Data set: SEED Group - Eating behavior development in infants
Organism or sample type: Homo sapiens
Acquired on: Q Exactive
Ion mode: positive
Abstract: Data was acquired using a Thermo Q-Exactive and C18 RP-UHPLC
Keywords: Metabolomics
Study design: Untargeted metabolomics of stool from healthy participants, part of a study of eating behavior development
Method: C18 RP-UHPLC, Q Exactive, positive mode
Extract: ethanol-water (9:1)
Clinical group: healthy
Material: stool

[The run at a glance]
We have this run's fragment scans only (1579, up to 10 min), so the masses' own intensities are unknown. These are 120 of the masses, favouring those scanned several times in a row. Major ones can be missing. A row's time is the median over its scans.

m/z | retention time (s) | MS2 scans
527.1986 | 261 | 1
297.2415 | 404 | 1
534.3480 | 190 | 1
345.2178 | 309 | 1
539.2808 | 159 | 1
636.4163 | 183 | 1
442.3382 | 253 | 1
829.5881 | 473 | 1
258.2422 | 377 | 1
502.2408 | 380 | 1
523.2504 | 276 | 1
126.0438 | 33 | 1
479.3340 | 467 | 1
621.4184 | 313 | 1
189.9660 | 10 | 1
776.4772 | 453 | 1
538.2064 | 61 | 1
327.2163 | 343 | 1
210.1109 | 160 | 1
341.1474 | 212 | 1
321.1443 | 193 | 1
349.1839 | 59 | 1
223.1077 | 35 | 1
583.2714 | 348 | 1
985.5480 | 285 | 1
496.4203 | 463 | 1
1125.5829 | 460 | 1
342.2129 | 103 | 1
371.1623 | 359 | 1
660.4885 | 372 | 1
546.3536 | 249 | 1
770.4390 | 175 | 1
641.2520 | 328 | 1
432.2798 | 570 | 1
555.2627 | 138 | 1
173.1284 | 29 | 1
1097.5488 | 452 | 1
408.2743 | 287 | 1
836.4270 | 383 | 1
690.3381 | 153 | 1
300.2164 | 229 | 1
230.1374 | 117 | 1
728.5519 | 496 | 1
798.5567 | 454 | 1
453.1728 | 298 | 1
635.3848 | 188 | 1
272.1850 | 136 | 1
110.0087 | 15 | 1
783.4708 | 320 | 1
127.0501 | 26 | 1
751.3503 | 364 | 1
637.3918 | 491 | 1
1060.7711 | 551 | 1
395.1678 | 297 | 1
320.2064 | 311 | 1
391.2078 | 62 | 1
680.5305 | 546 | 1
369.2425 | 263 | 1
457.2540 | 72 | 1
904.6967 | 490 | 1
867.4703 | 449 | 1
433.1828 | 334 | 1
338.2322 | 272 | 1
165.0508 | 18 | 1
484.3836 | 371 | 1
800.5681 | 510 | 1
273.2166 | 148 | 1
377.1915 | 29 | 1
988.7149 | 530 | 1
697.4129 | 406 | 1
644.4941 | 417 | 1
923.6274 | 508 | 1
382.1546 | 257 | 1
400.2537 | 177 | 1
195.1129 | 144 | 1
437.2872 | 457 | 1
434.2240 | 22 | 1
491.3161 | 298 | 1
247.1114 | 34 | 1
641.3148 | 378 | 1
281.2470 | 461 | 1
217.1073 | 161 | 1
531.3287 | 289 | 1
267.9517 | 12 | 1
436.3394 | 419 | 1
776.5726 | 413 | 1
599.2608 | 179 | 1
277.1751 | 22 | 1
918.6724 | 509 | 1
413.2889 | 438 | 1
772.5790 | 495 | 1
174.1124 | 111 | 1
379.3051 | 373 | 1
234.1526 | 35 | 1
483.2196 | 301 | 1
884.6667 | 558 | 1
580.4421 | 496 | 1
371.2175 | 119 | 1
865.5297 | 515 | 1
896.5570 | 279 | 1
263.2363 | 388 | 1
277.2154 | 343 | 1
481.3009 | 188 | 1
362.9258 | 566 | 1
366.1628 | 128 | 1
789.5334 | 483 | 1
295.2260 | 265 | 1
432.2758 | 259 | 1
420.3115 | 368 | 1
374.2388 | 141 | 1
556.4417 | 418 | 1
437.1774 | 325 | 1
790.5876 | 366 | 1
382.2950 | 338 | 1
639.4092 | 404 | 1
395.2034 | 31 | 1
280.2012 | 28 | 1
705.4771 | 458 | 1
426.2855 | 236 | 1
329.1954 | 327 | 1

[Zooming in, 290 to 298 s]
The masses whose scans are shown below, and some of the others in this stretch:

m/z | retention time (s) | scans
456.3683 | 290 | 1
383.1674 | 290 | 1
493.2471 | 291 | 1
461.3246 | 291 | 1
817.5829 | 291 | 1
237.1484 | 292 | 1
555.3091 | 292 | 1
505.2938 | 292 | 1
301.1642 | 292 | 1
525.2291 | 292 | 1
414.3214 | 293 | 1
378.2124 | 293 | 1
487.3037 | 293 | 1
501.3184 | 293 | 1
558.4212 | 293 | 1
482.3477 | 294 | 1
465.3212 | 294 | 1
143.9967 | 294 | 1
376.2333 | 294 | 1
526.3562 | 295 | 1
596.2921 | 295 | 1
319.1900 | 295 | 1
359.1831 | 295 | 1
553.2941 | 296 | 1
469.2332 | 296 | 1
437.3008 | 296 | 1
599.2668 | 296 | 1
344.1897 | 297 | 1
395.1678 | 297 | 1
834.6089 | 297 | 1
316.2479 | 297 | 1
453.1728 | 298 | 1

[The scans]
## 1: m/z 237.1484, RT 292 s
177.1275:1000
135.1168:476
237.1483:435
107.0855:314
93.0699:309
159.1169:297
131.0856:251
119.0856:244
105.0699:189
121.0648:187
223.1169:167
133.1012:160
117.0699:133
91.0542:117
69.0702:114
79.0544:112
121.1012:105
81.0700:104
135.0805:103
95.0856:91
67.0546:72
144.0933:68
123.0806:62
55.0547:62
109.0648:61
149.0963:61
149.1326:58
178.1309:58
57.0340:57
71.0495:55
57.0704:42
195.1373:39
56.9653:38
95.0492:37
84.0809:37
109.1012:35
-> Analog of Jasmonic acid (CCC=CCC1C(=O)CCC1CC(=O)O); mass difference +26.0157, +C2H2. That gives C14H20O3 ([M+H]+). The scaffold is a hypothesis.
Annotated peaks: m/z 55.0547 C4H7+ | m/z 57.0340 C3H5O+ | m/z 57.0704 C4H9+ | m/z 67.0546 C5H7+ | m/z 69.0702 C5H9+ | m/z 71.0495 C4H7O+ | m/z 79.0544 C6H7+ | m/z 81.0700 C6H9+ | m/z 91.0542 C7H7+ | m/z 93.0699 C7H9+ | m/z 95.0492 C6H7O+ | m/z 95.0856 C7H11+ | m/z 105.0699 C8H9+ | m/z 107.0855 C8H11+ | m/z 109.0648 C7H9O+ | m/z 109.1012 C8H13+ | m/z 117.0699 C9H9+ | m/z 119.0856 C9H11+ | m/z 121.0648 C8H9O+ | m/z 121.1012 C9H13+ | m/z 123.0806 C8H11O+ | m/z 131.0856 C10H11+ | m/z 135.0805 C9H11O+ | m/z 135.1168 C10H15+ | m/z 149.0963 C10H13O+ (loss of C4H8O2) | m/z 149.1326 C11H17+ (loss of C3H4O3) | m/z 159.1169 C12H15+ (loss of C2H6O3) | m/z 177.1275 C12H17O+ (loss of C2H4O2) | m/z 237.1483 precursor

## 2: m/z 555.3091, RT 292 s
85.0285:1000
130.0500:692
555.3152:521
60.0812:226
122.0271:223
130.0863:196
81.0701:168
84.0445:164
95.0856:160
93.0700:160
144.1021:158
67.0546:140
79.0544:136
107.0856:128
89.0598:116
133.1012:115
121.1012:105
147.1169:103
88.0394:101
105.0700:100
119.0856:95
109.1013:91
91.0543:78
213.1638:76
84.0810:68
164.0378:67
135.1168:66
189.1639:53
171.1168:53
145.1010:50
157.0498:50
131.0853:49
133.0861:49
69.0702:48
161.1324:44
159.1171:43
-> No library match. Formula candidates: C28H47N2O7S+, score 0.27. Fragments with one fitting formula: 171.1168 C13H15+, 147.1169 C11H15+, 145.1010 C11H13+, 144.1021 C7H14NO2+, 135.1168 C10H15+, 130.0863 C6H12NO2+, 130.0500 C5H8NO3+, 121.1012 C9H13+, 119.0856 C9H11+, 109.1013 C8H13+, 107.0856 C8H11+, 105.0700 C8H9+, 95.0856 C7H11+, 93.0700 C7H9+, 91.0543 C7H7+, 89.0598 C4H9O2+, 88.0394 C3H6NO2+, 85.0285 C4H5O2+, 84.0810 C5H10N+, 84.0445 C4H6NO+, 81.0701 C6H9+, 79.0544 C6H7+, 67.0546 C5H7+, 60.0812 C3H10N+.

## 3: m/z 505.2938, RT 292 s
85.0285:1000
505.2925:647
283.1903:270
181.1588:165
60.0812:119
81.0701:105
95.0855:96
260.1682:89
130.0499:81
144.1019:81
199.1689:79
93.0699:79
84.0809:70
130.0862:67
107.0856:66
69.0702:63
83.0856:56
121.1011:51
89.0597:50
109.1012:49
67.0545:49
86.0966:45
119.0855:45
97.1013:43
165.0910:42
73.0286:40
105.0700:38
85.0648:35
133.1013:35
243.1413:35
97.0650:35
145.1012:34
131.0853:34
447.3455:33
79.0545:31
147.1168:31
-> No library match. Formula candidates: C24H45N2O7S+, score 0.20. Fragments with one fitting formula: 144.1019 C7H14NO2+, 130.0862 C6H12NO2+, 130.0499 C5H8NO3+, 121.1011 C9H13+, 107.0856 C8H11+, 95.0855 C7H11+, 93.0699 C7H9+, 89.0597 C4H9O2+, 85.0285 C4H5O2+, 84.0809 C5H10N+, 83.0856 C6H11+, 81.0701 C6H9+, 69.0702 C5H9+, 60.0812 C3H10N+.

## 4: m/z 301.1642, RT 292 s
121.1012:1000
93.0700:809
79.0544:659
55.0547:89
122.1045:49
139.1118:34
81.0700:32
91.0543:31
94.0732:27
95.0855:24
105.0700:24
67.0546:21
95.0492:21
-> Ion C15H25O6+, likely [M+H]+ of C15H24O6; structure open.
Annotated peaks: m/z 55.0547 C4H7+ | m/z 79.0544 C6H7+ | m/z 93.0700 C7H9+ | m/z 121.1012 C9H13+

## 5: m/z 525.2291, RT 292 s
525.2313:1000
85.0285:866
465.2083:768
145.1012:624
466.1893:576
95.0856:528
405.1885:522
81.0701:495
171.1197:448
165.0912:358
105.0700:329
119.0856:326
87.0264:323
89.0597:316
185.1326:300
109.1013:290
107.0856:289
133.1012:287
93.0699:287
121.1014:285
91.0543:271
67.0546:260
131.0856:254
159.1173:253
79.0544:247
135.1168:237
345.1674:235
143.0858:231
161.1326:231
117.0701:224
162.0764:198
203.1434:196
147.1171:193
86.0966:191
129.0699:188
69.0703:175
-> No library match. Formula: undetermined. Precursor loses C2H4O2 to 465.2083, C6H12O6 to 345.1674. Fragments with one fitting formula: 161.1326 C12H17+, 159.1173 C12H15+, 147.1171 C11H15+, 145.1012 C11H13+, 143.0858 C11H11+, 135.1168 C10H15+, 131.0856 C10H11+, 129.0699 C10H9+, 121.1014 C9H13+, 119.0856 C9H11+, 117.0701 C9H9+, 109.1013 C8H13+, 107.0856 C8H11+, 105.0700 C8H9+, 95.0856 C7H11+, 93.0699 C7H9+, 91.0543 C7H7+, 89.0597 C4H9O2+, 86.0966 C5H12N+, 85.0285 C4H5O2+, 81.0701 C6H9+, 79.0544 C6H7+, 69.0703 C5H9+, 67.0546 C5H7+.

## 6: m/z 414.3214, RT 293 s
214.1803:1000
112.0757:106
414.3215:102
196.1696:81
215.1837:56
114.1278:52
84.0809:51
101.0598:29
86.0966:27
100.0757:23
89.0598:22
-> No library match. Formula candidates: C23H44NO5+, score 0.84. The first would be C23H43NO5 as [M+H]+. Under C23H44NO5+: peaks explained: 214.1803 C12H24NO2+, 196.1696 C12H22NO+, 114.1278 C7H16N+, 112.0757 C6H10NO+, 84.0809 C5H10N+.

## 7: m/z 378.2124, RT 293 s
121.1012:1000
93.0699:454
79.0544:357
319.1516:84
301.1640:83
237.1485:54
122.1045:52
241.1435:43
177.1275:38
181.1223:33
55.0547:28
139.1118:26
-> Ion C17H32NO8+, likely [M+NH4]+ of C17H28O8; structure open. Likely class: Carboxylic acids and derivatives.
Candidates for C17H28O8 [M+NH4]+, with the chance of each: 4,6,8-triacetyloxynonan-2-yl acetate, CC(=O)OC(C)CC(CC(CC(C)OC(C)=O)OC(C)=O)OC(C)=O (0.21) | [5-acetyloxy-3,3-bis(2-acetyloxyethyl)pentyl] acetate, CC(=O)OCCC(CCOC(C)=O)(CCOC(C)=O)CCOC(C)=O (0.14) | [(2R,3R,4R,5S)-3,4,5-triacetyloxynonan-2-yl] acetate, CCCCC(OC(C)=O)C(OC(C)=O)C(OC(C)=O)C(C)OC(C)=O (0.06) | something else (0.59)
Annotated peaks: m/z 79.0544 C6H7+ | m/z 93.0699 C7H9+ | m/z 121.1012 C9H13+ | m/z 237.1485 C14H21O3+ | m/z 241.1435 C13H21O4+ | m/z 301.1640 C15H25O6+ (loss of C2H7NO2)

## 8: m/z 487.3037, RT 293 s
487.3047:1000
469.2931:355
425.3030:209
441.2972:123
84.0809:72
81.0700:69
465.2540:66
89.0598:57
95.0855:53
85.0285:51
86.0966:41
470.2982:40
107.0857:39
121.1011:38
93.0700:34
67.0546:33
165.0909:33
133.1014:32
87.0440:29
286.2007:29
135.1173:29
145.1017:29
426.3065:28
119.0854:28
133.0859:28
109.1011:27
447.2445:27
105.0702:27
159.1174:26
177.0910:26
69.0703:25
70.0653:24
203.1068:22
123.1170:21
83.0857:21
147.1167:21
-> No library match. Formula candidates: C24H43N2O8+, score 0.41. Precursor loses H2O to 469.2931, CH2O2 to 441.2972. Fragments with one fitting formula: 159.1174 C12H15+, 147.1167 C11H15+, 145.1017 C11H13+, 135.1173 C10H15+, 123.1170 C9H15+, 121.1011 C9H13+, 119.0854 C9H11+, 109.1011 C8H13+, 107.0857 C8H11+, 105.0702 C8H9+, 95.0855 C7H11+, 93.0700 C7H9+, 89.0598 C4H9O2+, 87.0440 C4H7O2+, 86.0966 C5H12N+, 85.0285 C4H5O2+, 84.0809 C5H10N+, 83.0857 C6H11+, 81.0700 C6H9+, 70.0653 C4H8N+, 69.0703 C5H9+, 67.0546 C5H7+.

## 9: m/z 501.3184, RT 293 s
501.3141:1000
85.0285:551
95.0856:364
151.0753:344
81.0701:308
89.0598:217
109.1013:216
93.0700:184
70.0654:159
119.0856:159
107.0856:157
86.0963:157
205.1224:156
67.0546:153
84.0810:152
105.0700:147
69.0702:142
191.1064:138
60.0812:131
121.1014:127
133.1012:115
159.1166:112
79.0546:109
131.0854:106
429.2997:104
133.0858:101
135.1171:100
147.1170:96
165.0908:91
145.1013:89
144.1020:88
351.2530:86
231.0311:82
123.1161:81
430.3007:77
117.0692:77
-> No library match. Formula candidates: C25H45N2O8+, score 0.10. Fragments with one fitting formula: 159.1166 C12H15+, 147.1170 C11H15+, 145.1013 C11H13+, 144.1020 C7H14NO2+, 135.1171 C10H15+, 131.0854 C10H11+, 123.1161 C9H15+, 121.1014 C9H13+, 119.0856 C9H11+, 117.0692 C9H9+, 109.1013 C8H13+, 107.0856 C8H11+, 105.0700 C8H9+, 95.0856 C7H11+, 93.0700 C7H9+, 89.0598 C4H9O2+, 86.0963 C5H12N+, 85.0285 C4H5O2+, 84.0810 C5H10N+, 81.0701 C6H9+, 79.0546 C6H7+, 70.0654 C4H8N+, 69.0702 C5H9+, 67.0546 C5H7+, 60.0812 C3H10N+.

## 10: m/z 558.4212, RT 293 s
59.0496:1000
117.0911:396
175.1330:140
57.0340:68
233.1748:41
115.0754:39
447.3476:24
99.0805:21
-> PPG (9), CC(O)COC(C)COC(C)COC(C)COC(C)COC(C)COC(C)COC(C)COC(C)CO; C27H56O10, [M+NH4]+. No standard was run. Likely class: Organooxygen compounds.
Candidates for C27H56O10 [M+NH4]+, with the chance of each: PPG (9), CC(O)COC(C)COC(C)COC(C)COC(C)COC(C)COC(C)COC(C)COC(C)CO (0.97) | something else (0.03)
Annotated peaks: m/z 57.0340 C3H5O+ | m/z 59.0496 C3H7O+ | m/z 117.0911 C6H13O2+ | m/z 175.1330 C9H19O3+ | m/z 233.1748 C12H25O4+

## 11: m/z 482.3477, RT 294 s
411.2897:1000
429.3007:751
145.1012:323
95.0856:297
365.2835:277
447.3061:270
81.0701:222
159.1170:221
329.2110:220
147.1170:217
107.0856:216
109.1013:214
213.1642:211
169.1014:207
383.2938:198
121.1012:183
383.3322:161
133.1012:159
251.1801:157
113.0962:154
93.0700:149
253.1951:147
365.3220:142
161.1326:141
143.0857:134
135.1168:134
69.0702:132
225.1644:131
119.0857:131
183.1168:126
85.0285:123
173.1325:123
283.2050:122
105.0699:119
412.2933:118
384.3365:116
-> Ion C27H48NO6+, likely [M+NH4]+ of C27H44O6; structure open. Likely class: Steroids and steroid derivatives.
Annotated peaks: m/z 69.0702 C5H9+ | m/z 81.0701 C6H9+ | m/z 85.0285 C4H5O2+ | m/z 93.0700 C7H9+ | m/z 95.0856 C7H11+ | m/z 105.0699 C8H9+ | m/z 107.0856 C8H11+ | m/z 109.1013 C8H13+ | m/z 113.0962 C7H13O+ | m/z 119.0857 C9H11+ | m/z 121.1012 C9H13+ | m/z 135.1168 C10H15+ | m/z 143.0857 C11H11+ | m/z 145.1012 C11H13+ | m/z 147.1170 C11H15+ | m/z 159.1170 C12H15+ | m/z 161.1326 C12H17+ | m/z 169.1014 C13H13+ | m/z 173.1325 C13H17+ | m/z 183.1168 C14H15+ | m/z 213.1642 C16H21+ | m/z 225.1644 C17H21+ | m/z 251.1801 C19H23+ | m/z 253.1951 C19H25+ | m/z 365.2835 C26H37O+ | m/z 383.2938 C26H39O2+ | m/z 411.2897 C27H39O3+ | m/z 429.3007 C27H41O4+ (loss of 2 H2O + NH3)

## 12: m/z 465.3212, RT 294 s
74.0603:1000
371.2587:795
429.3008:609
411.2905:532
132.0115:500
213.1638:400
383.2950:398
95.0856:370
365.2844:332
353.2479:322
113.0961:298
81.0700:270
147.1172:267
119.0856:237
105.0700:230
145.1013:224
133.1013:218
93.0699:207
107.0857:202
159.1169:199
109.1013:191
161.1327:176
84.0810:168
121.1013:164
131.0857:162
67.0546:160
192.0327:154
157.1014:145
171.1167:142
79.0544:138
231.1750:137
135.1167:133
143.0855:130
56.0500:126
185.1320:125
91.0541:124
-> Elutes with scan 11, and together they fit one molecule, C27H44O6, as [M+NH4]+ there and [M+H]+ here. Going by this scan only: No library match. Formula: undetermined. Precursor loses 2 H2O to 429.3008, 3 H2O to 411.2905. Fragments with one fitting formula: 171.1167 C13H15+, 161.1327 C12H17+, 159.1169 C12H15+, 157.1014 C12H13+, 147.1172 C11H15+, 145.1013 C11H13+, 143.0855 C11H11+, 135.1167 C10H15+, 131.0857 C10H11+, 121.1013 C9H13+, 119.0856 C9H11+, 113.0961 C7H13O+, 109.1013 C8H13+, 107.0857 C8H11+, 105.0700 C8H9+, 95.0856 C7H11+, 93.0699 C7H9+, 91.0541 C7H7+, 84.0810 C5H10N+, 81.0700 C6H9+, 79.0544 C6H7+, 74.0603 C3H8NO+, 67.0546 C5H7+, 56.0500 C3H6N+.

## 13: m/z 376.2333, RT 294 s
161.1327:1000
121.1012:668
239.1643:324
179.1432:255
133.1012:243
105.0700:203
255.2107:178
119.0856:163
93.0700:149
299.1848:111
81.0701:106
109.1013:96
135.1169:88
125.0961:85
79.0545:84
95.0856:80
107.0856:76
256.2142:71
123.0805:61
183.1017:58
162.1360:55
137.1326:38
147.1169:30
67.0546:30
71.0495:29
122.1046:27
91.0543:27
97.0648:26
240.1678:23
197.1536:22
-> Ion C18H34NO7+, likely [M+NH4]+ of C18H30O7; structure open.
Annotated peaks: m/z 79.0545 C6H7+ | m/z 81.0701 C6H9+ | m/z 93.0700 C7H9+ | m/z 95.0856 C7H11+ | m/z 105.0700 C8H9+ | m/z 107.0856 C8H11+ | m/z 109.1013 C8H13+ | m/z 119.0856 C9H11+ | m/z 121.1012 C9H13+ | m/z 123.0805 C8H11O+ | m/z 125.0961 C8H13O+ | m/z 135.1169 C10H15+ | m/z 161.1327 C12H17+ | m/z 179.1432 C12H19O+ | m/z 183.1017 C10H15O3+ | m/z 239.1643 C14H23O3+ | m/z 299.1848 C16H27O5+ (loss of C2H7NO2)

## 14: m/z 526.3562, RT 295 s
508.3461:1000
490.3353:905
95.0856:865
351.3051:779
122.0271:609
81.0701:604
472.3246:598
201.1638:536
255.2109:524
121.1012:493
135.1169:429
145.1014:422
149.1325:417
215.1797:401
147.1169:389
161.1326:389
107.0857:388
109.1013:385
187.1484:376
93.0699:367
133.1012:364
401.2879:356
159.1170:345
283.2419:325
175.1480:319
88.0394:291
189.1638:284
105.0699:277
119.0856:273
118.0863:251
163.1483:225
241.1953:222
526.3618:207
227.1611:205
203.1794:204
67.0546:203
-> The ion is C29H52NO5S+. Likely class: Steroids and steroid derivatives.
Annotated peaks: m/z 67.0546 C5H7+ | m/z 81.0701 C6H9+ | m/z 88.0394 C3H6NO2+ | m/z 93.0699 C7H9+ | m/z 95.0856 C7H11+ | m/z 105.0699 C8H9+ | m/z 107.0857 C8H11+ | m/z 109.1013 C8H13+ | m/z 118.0863 C5H12NO2+ | m/z 119.0856 C9H11+ | m/z 121.1012 C9H13+ | m/z 122.0271 C3H8NO2S+ | m/z 135.1169 C10H15+ | m/z 145.1014 C11H13+ | m/z 147.1169 C11H15+ | m/z 149.1325 C11H17+ | m/z 159.1170 C12H15+ | m/z 161.1326 C12H17+ | m/z 163.1483 C12H19+ | m/z 175.1480 C13H19+ | m/z 187.1484 C14H19+ | m/z 189.1638 C14H21+ | m/z 201.1638 C15H21+ | m/z 203.1794 C15H23+ | m/z 215.1797 C16H23+ | m/z 241.1953 C18H25+ | m/z 255.2109 C19H27+ | m/z 283.2419 C21H31+ | m/z 351.3051 C26H39+ | m/z 401.2879 C26H41OS+ | m/z 472.3246 C29H46NO2S+ (loss of 3 H2O) | m/z 490.3353 C29H48NO3S+ (loss of 2 H2O) | m/z 508.3461 C29H50NO4S+ (loss of H2O) | m/z 526.3618 precursor

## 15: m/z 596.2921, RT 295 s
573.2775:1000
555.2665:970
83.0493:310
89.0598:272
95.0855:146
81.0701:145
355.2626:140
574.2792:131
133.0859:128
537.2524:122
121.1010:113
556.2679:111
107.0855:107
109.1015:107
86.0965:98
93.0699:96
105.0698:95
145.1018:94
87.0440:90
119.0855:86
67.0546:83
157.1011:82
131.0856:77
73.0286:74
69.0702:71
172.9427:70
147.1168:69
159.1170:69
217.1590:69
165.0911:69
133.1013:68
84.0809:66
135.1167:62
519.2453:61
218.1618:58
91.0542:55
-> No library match. Formula: undetermined. Fragments with one fitting formula: 159.1170 C12H15+, 157.1011 C12H13+, 147.1168 C11H15+, 145.1018 C11H13+, 135.1167 C10H15+, 131.0856 C10H11+, 121.1010 C9H13+, 119.0855 C9H11+, 109.1015 C8H13+, 107.0855 C8H11+, 105.0698 C8H9+, 95.0855 C7H11+, 93.0699 C7H9+, 91.0542 C7H7+, 89.0598 C4H9O2+, 87.0440 C4H7O2+, 86.0965 C5H12N+, 84.0809 C5H10N+, 83.0493 C5H7O+, 81.0701 C6H9+, 73.0286 C3H5O2+, 69.0702 C5H9+, 67.0546 C5H7+.

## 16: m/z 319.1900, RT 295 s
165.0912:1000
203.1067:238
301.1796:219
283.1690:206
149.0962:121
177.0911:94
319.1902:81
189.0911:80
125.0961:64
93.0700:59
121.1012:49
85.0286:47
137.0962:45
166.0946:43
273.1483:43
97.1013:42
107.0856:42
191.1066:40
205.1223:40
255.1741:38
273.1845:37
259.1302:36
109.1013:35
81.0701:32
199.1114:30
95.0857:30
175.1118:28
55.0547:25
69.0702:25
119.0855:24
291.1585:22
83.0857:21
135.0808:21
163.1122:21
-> The ion is C19H27O4+.
Annotated peaks: m/z 85.0286 C4H5O2+ | m/z 93.0700 C7H9+ | m/z 97.1013 C7H13+ | m/z 107.0856 C8H11+ | m/z 121.1012 C9H13+ | m/z 125.0961 C8H13O+ | m/z 137.0962 C9H13O+ | m/z 149.0962 C10H13O+ | m/z 165.0912 C10H13O2+ | m/z 177.0911 C11H13O2+ | m/z 189.0911 C12H13O2+ | m/z 191.1066 C12H15O2+ | m/z 203.1067 C13H15O2+ | m/z 273.1483 C17H21O3+ (loss of C2H6O) | m/z 283.1690 C19H23O2+ (loss of 2 H2O) | m/z 301.1796 C19H25O3+ (loss of H2O) | m/z 319.1902 precursor

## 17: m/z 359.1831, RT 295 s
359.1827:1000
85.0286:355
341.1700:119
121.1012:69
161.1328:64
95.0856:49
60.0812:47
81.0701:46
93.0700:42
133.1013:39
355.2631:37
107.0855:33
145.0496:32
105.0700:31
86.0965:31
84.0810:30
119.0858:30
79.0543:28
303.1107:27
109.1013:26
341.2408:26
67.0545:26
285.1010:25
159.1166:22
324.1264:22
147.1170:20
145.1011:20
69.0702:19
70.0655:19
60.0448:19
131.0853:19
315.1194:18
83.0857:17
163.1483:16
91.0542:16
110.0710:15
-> Ion C19H28NaO5+, likely [M+Na]+ of C19H28O5; structure open.
Annotated peaks: m/z 67.0545 C5H7+ | m/z 69.0702 C5H9+ | m/z 79.0543 C6H7+ | m/z 81.0701 C6H9+ | m/z 83.0857 C6H11+ | m/z 85.0286 C4H5O2+ | m/z 91.0542 C7H7+ | m/z 93.0700 C7H9+ | m/z 95.0856 C7H11+ | m/z 105.0700 C8H9+ | m/z 107.0855 C8H11+ | m/z 109.1013 C8H13+ | m/z 119.0858 C9H11+ | m/z 121.1012 C9H13+ | m/z 131.0853 C10H11+ | m/z 145.0496 C6H9O4+ | m/z 145.1011 C11H13+ | m/z 147.1170 C11H15+ | m/z 159.1166 C12H15+ | m/z 161.1328 C12H17+ | m/z 163.1483 C12H19+ | m/z 315.1194 C16H20NaO5+ (loss of C3H8) | m/z 359.1827 precursor

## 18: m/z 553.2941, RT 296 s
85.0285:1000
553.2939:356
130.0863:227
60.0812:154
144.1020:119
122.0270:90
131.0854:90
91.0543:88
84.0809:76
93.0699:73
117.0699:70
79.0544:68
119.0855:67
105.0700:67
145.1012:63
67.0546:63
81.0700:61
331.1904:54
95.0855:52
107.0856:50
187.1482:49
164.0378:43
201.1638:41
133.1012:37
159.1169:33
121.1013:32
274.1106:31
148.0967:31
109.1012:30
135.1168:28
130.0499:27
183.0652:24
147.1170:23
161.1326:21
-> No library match. Formula candidates: C28H45N2O7S+, score 0.22. Fragments with one fitting formula: 145.1012 C11H13+, 144.1020 C7H14NO2+, 131.0854 C10H11+, 130.0863 C6H12NO2+, 119.0855 C9H11+, 117.0699 C9H9+, 107.0856 C8H11+, 105.0700 C8H9+, 95.0855 C7H11+, 93.0699 C7H9+, 91.0543 C7H7+, 85.0285 C4H5O2+, 84.0809 C5H10N+, 81.0700 C6H9+, 79.0544 C6H7+, 67.0546 C5H7+, 60.0812 C3H10N+.

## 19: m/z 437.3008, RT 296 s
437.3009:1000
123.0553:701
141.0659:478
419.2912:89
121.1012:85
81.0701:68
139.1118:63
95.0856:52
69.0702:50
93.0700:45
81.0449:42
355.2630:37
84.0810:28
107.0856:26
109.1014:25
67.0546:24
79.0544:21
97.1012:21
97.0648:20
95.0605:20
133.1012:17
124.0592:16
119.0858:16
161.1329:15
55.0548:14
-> Ion C24H41N2O5+, likely [M+H]+ of C24H40N2O5; structure open.
Annotated peaks: m/z 69.0702 C5H9+ | m/z 81.0449 C4H5N2+ | m/z 81.0701 C6H9+ | m/z 93.0700 C7H9+ | m/z 95.0856 C7H11+ | m/z 121.1012 C9H13+ | m/z 123.0553 C6H7N2O+ | m/z 139.1118 C9H15O+ | m/z 141.0659 C6H9N2O2+ | m/z 419.2912 C24H39N2O4+ (loss of H2O) | m/z 437.3009 precursor

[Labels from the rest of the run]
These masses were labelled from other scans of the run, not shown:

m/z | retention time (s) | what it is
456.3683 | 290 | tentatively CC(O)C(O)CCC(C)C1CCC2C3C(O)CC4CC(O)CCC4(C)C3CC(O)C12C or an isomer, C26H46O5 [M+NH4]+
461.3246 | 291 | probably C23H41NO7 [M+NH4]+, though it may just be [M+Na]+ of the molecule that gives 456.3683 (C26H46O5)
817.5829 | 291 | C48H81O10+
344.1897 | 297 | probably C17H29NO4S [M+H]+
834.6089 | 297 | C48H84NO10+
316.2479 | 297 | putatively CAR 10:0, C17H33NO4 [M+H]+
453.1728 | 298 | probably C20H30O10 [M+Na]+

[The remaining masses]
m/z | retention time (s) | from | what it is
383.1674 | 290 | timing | probably [M+Na]+ of the molecule that gives 378.2124 (C17H28O8)
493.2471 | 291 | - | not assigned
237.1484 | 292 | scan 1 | probably C14H20O3 [M+H]+
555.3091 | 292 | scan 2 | not assigned
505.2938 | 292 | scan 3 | not assigned
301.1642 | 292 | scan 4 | probably C15H24O6 [M+H]+
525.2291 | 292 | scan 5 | not assigned
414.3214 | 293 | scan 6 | not assigned
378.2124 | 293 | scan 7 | probably C17H28O8 [M+NH4]+
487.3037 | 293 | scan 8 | not assigned
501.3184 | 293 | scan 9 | not assigned
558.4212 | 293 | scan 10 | PPG (9), C27H56O10 [M+NH4]+, usually a lab contaminant
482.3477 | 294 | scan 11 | probably C27H44O6 [M+NH4]+
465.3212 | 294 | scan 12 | not assigned
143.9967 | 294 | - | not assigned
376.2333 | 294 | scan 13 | probably C18H30O7 [M+NH4]+
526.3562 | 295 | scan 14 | C29H52NO5S+
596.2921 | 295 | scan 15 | not assigned
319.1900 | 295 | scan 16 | C19H27O4+
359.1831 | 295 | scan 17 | probably C19H28O5 [M+Na]+
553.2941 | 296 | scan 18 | not assigned
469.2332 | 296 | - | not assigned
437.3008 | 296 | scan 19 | probably C24H40N2O5 [M+H]+
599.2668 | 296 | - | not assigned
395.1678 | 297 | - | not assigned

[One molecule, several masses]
- At 293 s, 2 masses probably come from one molecule, C17H28O8: 378.2124 [M+NH4]+ and 383.1674 [M+Na]+.